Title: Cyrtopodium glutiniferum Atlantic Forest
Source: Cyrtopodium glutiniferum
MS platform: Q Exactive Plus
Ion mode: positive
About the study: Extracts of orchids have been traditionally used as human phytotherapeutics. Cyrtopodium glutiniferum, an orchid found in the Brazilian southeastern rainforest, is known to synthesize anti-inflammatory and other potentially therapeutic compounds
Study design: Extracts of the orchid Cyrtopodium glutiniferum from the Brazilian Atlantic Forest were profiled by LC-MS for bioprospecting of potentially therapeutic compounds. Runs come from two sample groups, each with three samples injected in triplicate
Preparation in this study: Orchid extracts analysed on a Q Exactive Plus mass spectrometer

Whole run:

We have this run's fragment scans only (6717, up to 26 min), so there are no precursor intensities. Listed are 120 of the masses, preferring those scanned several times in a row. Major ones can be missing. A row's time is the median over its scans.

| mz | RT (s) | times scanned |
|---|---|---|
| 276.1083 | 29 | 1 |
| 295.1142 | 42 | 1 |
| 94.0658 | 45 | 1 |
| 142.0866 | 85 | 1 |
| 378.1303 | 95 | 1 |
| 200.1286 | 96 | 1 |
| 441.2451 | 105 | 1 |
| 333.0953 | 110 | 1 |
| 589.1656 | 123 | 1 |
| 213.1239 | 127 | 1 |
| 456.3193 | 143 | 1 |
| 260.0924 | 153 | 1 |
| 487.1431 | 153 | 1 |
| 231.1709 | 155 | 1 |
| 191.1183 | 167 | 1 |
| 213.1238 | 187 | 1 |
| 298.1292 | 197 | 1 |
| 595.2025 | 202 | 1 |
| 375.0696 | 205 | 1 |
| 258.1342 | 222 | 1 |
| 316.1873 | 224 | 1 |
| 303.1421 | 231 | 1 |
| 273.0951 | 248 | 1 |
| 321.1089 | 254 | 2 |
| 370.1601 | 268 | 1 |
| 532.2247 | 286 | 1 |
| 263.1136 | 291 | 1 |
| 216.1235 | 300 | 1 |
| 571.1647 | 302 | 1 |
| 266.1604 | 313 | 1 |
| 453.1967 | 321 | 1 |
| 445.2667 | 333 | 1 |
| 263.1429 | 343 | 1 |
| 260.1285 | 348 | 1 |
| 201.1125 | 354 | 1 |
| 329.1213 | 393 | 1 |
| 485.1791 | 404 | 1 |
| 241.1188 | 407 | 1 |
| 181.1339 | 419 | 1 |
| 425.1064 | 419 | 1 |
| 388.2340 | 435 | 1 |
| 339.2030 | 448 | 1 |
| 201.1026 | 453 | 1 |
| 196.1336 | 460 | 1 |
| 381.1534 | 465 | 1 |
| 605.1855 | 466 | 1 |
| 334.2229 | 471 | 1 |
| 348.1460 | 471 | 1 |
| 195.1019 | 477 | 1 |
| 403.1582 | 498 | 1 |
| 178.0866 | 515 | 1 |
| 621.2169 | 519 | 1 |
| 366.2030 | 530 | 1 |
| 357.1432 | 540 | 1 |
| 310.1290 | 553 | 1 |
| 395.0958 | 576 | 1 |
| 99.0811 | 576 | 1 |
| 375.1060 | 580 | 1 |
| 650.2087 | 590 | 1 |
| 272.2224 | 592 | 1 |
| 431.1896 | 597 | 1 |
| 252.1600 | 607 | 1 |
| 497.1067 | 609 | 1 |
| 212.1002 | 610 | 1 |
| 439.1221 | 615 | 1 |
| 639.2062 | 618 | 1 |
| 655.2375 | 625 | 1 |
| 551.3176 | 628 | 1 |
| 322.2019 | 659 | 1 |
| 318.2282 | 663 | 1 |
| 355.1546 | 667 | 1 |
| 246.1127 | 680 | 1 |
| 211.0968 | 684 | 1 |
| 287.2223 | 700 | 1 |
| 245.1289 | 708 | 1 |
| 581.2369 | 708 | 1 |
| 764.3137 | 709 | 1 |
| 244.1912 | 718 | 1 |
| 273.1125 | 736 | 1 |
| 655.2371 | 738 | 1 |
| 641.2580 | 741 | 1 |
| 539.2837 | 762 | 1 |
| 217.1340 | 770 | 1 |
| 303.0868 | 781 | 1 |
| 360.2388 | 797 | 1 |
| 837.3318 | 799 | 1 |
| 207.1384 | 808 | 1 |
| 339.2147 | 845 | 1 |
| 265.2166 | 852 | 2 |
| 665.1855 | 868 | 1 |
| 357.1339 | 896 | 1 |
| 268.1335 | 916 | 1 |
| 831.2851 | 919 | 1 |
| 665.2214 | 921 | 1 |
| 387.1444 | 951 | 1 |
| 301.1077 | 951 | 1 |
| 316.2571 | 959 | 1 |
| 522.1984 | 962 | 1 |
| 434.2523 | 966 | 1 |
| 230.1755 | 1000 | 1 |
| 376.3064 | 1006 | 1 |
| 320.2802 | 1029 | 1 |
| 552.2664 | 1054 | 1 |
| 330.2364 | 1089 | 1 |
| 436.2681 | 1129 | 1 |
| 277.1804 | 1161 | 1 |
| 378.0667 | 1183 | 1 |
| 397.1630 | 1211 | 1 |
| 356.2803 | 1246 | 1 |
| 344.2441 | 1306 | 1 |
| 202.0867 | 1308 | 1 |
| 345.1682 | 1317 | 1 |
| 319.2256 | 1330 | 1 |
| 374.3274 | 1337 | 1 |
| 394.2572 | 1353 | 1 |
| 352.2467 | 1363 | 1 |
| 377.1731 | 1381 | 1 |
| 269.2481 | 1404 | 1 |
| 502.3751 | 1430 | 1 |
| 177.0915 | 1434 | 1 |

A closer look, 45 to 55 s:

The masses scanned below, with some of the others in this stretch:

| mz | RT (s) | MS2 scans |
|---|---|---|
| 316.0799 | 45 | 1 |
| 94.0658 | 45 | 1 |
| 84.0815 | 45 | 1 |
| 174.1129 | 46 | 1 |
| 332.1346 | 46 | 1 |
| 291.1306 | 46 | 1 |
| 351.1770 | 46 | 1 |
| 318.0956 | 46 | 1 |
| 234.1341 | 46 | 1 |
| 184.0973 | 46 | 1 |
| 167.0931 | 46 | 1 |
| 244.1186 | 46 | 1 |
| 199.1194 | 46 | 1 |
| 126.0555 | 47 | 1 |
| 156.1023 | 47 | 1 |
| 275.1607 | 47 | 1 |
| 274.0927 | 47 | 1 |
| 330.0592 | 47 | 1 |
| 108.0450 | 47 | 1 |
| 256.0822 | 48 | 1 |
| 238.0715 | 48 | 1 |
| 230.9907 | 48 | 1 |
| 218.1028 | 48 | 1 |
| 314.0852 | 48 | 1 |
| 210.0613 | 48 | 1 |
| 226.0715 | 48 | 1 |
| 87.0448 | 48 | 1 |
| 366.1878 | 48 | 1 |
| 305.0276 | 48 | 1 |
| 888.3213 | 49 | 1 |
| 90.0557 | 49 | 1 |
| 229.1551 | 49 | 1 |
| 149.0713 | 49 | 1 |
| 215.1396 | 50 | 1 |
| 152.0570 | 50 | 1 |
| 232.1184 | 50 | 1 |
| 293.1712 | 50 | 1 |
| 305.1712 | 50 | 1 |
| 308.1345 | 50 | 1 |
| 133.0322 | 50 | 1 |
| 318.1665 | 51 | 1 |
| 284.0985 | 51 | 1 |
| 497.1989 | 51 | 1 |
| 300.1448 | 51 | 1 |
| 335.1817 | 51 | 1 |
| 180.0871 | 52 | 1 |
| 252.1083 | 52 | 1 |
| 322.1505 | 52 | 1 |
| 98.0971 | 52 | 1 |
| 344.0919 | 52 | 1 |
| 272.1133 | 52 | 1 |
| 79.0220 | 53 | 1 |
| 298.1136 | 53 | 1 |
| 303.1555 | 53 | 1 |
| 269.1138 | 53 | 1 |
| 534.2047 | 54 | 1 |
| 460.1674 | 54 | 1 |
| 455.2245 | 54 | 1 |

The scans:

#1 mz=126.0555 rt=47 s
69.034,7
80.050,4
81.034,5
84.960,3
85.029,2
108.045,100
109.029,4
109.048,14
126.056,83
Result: The ion is C6H8NO2+. (p = 1.00)

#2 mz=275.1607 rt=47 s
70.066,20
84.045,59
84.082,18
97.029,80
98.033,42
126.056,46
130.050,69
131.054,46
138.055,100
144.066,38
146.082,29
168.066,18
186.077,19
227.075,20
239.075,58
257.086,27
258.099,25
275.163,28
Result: The ion is C12H23N2O5+. Another ion of the same compound would help confirm this. (p = 0.94)

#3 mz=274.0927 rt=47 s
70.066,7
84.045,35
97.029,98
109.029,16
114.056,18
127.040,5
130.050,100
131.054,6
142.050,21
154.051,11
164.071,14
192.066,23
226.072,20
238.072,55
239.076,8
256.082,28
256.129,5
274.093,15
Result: Fragment formulas: 256.082 C11H14NO6+, 238.072 C11H12NO5+, 192.066 C10H10NO3+, 130.050 C5H8NO3+, 97.029 C5H5O2+, 84.045 C4H6NO+. The ion is C11H16NO7+. (p = 0.99). Class: Carboxylic acids and derivatives.
Possible structures for C11H17NO8 [M+H-H2O]+ (probability):
  N-Fructosyl pyroglutamate, O=C(O)C1CCC(=O)N1CC1(O)OC(CO)C(O)C1O (12%)
  O=C(O)C1CCC(=O)N1CC1(O)OCC(O)C(O)C1O (7%)
  O=C(CN1C(=O)CCC1C(=O)O)C(O)C(O)C(O)CO (4%)
  something else (77%)

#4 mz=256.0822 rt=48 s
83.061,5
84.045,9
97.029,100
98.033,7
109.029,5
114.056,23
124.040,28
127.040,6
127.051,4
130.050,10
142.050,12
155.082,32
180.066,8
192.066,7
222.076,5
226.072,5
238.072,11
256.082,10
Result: Fragment formulas: 124.040 C6H6NO2+, 97.029 C5H5O2+. The ion is C11H14NO6+. (p = 0.99) Class: Carboxylic acids and derivatives.

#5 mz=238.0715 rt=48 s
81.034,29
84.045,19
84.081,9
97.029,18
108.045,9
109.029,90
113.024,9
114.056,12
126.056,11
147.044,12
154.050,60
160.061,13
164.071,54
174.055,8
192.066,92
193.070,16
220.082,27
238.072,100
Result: Peaks explained: 192.066 C10H10NO3+, 164.071 C9H10NO2+, 154.050 C7H8NO3+, 109.029 C6H5O2+. The ion is C11H12NO5+. (p = 1.00)

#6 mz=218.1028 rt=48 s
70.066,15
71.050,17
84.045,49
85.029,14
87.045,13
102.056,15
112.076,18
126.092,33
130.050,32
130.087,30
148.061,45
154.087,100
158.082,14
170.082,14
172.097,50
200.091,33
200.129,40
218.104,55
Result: The ion is C9H16NO5+. (p = 1.00) Class: Carboxylic acids and derivatives.

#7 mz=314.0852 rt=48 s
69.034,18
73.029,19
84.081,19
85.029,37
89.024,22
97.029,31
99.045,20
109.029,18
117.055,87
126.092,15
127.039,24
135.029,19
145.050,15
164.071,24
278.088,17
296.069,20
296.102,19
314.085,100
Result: The ion is C11H17NNaO8+. Another ion of the same compound would help confirm this. (p = 0.92)

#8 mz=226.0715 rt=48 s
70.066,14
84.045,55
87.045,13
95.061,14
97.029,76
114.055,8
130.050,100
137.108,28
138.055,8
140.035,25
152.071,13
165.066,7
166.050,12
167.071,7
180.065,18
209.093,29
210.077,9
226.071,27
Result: The ion is C10H12NO5+. (p = 1.00)

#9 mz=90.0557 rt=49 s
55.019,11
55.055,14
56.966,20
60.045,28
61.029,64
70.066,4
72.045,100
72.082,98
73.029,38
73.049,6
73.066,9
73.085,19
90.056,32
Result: C3H8NO2+; most likely C3H7NO2 as [M+H]+. No structure assigned. (p = 0.72).
Possible structures for C3H7NO2 [M+H]+ (probability):
  Alanine, CC(N)C(=O)O (17%)
  1-amino-1-hydroxypropan-2-one, CC(=O)C(N)O (6%)
  Lactamide, CC(O)C(N)=O (3%)
  something else (74%)

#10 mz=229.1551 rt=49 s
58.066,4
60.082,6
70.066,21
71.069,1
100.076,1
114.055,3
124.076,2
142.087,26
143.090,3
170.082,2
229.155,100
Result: Assigned ions: 142.087 C7H12NO2+, 70.066 C4H8N+, 60.082 C3H10N+. Likely Tmap, CC(C(=O)N1CCCC1C(=O)[O-])[N+](C)(C)C (C11H21N2O3, [M]+). (p = 0.71). Class: Carboxylic acids and derivatives.
Possible structures for C11H20N2O3 [M]+ (probability):
  Tmap, CC(C(=O)N1CCCC1C(=O)[O-])[N+](C)(C)C (71%)
  something else (29%)

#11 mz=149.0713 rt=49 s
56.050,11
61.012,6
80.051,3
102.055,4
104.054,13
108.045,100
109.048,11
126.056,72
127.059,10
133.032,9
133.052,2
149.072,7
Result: Best ion formula, uncertain: C8H9N2O+. (p = 0.81)

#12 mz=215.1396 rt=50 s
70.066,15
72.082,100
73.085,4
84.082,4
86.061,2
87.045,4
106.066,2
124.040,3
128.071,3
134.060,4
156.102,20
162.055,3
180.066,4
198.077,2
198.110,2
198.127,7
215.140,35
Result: The ion is C10H19N2O3+. (p = 1.00) Class: Carboxylic acids and derivatives.

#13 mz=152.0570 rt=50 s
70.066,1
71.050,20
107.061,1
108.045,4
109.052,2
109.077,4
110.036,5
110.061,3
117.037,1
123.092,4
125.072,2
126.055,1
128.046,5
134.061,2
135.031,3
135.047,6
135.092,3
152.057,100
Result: Fragment formulas: 135.031 C5H3N4O+, 110.036 C4H4N3O+, 109.052 C4H5N4+. The ion is C5H6N5O+.

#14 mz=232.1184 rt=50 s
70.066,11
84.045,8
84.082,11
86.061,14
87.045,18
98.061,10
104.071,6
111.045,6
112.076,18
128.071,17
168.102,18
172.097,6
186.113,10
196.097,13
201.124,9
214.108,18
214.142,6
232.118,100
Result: The ion is C10H18NO5+. (p = 1.00)

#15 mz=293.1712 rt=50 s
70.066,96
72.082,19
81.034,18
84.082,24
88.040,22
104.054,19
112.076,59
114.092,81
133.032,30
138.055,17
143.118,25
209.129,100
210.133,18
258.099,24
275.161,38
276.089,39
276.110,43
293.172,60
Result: Peaks explained: 275.161 C12H23N2O5+, 209.129 C11H17N2O2+, 143.118 C7H15N2O+, 114.092 C6H12NO+, 112.076 C6H10NO+, 70.066 C4H8N+. C12H25N2O6+; most likely C12H24N2O6 as [M+H]+. No structure assigned. (p = 0.93). Class: Organooxygen compounds.
Possible structures for C12H24N2O6 [M+H]+ (probability):
  CC(=O)NCCCCNCC(=O)C(O)C(O)C(O)CO (in silico) (16%)
  something else (84%)

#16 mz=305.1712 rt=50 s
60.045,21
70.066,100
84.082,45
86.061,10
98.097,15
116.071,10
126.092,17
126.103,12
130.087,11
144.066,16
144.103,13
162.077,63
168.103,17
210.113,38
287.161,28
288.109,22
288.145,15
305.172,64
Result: Fragments: 162.077 C6H12NO4+, 70.066 C4H8N+. Best ion formula, uncertain: C13H25N2O6+. (p = 0.79)

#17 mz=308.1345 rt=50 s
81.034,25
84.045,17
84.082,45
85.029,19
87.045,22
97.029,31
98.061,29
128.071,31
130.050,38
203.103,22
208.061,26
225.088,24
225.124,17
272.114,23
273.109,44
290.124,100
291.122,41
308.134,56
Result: Assigned product ions: 290.124 C12H20NO7+, 130.050 C5H8NO3+, 128.071 C6H10NO2+, 98.061 C5H8NO+, 97.029 C5H5O2+, 84.082 C5H10N+. Best ion formula, uncertain: C12H22NO8+. (p = 0.82)

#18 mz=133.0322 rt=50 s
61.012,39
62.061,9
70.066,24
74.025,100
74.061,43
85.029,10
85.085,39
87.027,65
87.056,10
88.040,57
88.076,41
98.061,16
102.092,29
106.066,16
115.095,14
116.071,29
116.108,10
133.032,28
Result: Neutral losses: CH2O2 to 87.027. Fragments with one fitting formula: 87.056 C3H7N2O+, 85.029 C4H5O2+.

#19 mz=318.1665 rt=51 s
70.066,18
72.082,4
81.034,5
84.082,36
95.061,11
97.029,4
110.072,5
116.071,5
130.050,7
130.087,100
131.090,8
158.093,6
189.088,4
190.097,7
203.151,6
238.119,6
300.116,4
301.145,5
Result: Best ion formula, uncertain: C13H24N3O6+. (p = 0.65)

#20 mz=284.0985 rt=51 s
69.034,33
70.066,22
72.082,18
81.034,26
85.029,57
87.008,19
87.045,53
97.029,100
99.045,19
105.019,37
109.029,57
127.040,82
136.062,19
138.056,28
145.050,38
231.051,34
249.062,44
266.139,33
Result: Fragment formulas: 249.062 C9H13O8+, 127.040 C6H7O3+, 109.029 C6H5O2+, 97.029 C5H5O2+, 87.045 C4H7O2+, 85.029 C4H5O2+. The ion is C9H18NO9+. (p = 1.00)

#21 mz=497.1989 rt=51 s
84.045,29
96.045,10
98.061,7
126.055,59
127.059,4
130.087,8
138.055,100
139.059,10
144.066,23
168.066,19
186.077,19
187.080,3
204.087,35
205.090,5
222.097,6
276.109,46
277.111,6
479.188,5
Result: Marker ions: 204.087 HexNAc oxonium. Putatively (NAG)(NAM)-None (C19H32N2O13, [M+H]+): CC(=O)NC1C(OC2C(CO)OC(O)C(NC(C)=O)C2OC(C)C(=O)O)OC(CO)C(O)C1O. (Organic oxygen compounds > Organooxygen compounds)

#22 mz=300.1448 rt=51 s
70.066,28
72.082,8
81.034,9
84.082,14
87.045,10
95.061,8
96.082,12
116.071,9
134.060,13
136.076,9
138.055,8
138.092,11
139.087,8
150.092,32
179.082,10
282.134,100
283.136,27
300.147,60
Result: Fragment formulas: 282.134 C14H20NO5+, 150.092 C9H12NO+, 134.060 C8H8NO+, 96.082 C6H10N+, 84.082 C5H10N+, 70.066 C4H8N+. C14H22NO6+; most likely C14H21NO6 as [M+H]+. No structure assigned. (p = 0.88)

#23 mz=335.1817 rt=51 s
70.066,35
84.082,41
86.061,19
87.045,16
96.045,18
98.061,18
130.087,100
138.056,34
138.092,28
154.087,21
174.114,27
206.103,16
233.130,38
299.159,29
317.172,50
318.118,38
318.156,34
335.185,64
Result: Assigned product ions: 317.172 C14H25N2O6+, 233.130 C13H17N2O2+, 130.087 C6H12NO2+, 84.082 C5H10N+. Best ion formula, uncertain: C14H27N2O7+. (p = 0.60)

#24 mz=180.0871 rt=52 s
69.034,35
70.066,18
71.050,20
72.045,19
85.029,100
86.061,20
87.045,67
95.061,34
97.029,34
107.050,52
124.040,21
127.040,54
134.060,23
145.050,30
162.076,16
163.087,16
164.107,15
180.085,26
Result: The ion is C6H14NO5+. (p = 0.99)

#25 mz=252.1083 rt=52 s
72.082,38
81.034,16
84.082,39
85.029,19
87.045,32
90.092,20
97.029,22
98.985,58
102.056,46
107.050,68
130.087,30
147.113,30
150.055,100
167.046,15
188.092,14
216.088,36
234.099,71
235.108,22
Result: C9H18NO7+; most likely C9H17NO7 as [M+H]+. No structure assigned. (p = 0.99)

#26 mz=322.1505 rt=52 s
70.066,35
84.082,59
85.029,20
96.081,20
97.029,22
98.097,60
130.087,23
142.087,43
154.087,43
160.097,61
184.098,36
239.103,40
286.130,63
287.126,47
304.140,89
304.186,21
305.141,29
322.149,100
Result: Neutral losses: 2 H2O to 286.130, C6H10O5 to 160.097, C6H12O6 to 142.087. Fragments with one fitting formula: 160.097 C7H14NO3+, 154.087 C8H12NO2+, 142.087 C7H12NO2+, 98.097 C6H12N+, 84.082 C5H10N+.

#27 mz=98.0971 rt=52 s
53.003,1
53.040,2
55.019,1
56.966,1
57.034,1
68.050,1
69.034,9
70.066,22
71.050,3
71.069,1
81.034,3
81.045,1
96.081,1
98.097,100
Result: C6H12N+; most likely C6H11N as [M+H]+. No structure assigned. (p = 0.75)

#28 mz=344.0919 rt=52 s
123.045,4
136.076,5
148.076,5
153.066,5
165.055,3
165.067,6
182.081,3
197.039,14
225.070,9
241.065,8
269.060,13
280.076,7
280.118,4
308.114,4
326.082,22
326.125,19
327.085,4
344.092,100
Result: Best ion formula, uncertain: C13H18N3O6S+. (p = 0.72)

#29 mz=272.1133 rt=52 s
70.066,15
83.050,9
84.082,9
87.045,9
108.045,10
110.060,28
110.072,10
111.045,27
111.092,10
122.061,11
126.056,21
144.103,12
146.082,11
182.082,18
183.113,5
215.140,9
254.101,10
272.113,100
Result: The ion is C12H18NO6+. A better scan would help confirm this. (p = 0.96)

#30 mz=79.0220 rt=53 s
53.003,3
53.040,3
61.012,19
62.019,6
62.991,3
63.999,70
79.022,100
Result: Peaks explained: 62.991 CH3OS+, 61.012 C2H5S+. Best ion formula, uncertain: C2H7OS+. (p = 0.90).
Possible structures for C2H6OS [M+H]+ (probability):
  Dimethyl sulfoxide, C[S+](C)[O-] (40%)
  2-Mercaptoethanol, OCCS (4%)
  something else (56%)

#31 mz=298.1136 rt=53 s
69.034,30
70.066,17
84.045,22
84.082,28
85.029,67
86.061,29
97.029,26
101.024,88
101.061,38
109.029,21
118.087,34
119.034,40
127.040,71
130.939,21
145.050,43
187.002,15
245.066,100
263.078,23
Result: Assigned product ions: 245.066 C10H13O7+, 127.040 C6H7O3+, 101.024 C4H5O3+, 85.029 C4H5O2+. The ion is C10H20NO9+. (p = 0.99)

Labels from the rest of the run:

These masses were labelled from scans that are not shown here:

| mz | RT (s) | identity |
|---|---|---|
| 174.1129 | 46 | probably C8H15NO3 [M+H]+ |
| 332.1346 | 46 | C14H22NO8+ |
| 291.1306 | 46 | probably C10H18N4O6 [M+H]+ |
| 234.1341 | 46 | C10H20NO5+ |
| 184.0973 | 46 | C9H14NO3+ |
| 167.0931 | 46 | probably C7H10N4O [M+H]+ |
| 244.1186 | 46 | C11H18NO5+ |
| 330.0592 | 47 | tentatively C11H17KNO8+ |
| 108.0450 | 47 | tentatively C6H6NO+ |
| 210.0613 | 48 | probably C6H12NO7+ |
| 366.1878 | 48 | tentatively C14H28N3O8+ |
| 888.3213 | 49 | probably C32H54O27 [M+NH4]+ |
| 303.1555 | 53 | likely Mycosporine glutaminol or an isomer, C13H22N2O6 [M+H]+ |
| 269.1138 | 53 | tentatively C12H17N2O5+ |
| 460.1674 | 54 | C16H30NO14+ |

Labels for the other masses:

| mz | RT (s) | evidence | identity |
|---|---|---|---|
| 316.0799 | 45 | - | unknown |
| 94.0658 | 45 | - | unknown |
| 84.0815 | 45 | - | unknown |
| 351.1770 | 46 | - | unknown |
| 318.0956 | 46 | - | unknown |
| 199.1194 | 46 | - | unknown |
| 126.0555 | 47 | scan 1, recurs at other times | C6H8NO2+ (perhaps background, or a peak's tail) |
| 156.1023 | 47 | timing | probably [M+H-H2O]+ of the molecule that gives 174.1129 (C8H15NO3) |
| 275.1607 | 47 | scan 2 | probably C12H23N2O5+ |
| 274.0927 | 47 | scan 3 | C11H16NO7+ |
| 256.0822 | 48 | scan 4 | C11H14NO6+ |
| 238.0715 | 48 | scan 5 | C11H12NO5+ |
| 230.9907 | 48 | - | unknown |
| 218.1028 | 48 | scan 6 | C9H16NO5+ |
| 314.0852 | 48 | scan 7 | probably C11H17NNaO8+ |
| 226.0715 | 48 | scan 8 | C10H12NO5+ |
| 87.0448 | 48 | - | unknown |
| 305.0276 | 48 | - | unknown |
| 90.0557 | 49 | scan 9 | probably C3H7NO2 [M+H]+ |
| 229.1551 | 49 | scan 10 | likely Tmap, C11H21N2O3 [M]+ |
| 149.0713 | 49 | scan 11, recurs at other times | tentatively C8H9N2O+ (perhaps background, or a peak's tail) |
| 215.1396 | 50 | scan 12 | C10H19N2O3+ |
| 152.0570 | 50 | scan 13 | probably C5H6N5O+ |
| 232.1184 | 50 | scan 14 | C10H18NO5+ |
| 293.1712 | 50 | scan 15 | probably C12H24N2O6 [M+H]+ |
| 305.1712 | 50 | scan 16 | tentatively C13H25N2O6+ |
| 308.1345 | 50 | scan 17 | tentatively C12H22NO8+ |
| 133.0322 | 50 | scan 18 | unknown |
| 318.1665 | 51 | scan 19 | tentatively C13H24N3O6+ |
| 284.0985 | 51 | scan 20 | C9H18NO9+ |
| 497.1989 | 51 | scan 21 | putatively (NAG)(NAM)-None, C19H32N2O13 [M+H]+ |
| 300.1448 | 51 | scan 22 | probably C14H21NO6 [M+H]+ |
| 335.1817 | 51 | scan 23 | tentatively C14H27N2O7+ |
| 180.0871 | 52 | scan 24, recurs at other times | C6H14NO5+ (perhaps background, or a peak's tail) |
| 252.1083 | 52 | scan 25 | probably C9H17NO7 [M+H]+ |
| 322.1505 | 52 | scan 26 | unknown |
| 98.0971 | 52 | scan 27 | probably C6H11N [M+H]+ |
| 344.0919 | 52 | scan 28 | tentatively C13H18N3O6S+ |
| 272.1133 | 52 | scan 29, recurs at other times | probably C12H18NO6+ (perhaps background, or a peak's tail) |
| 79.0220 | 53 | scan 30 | tentatively C2H7OS+ |
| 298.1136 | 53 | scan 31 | C10H20NO9+ |
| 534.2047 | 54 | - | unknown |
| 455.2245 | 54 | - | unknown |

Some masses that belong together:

- At 46 s, 2 masses probably come from one molecule, C8H15NO3: 174.1129 [M+H]+ and 156.1023 [M+H-H2O]+.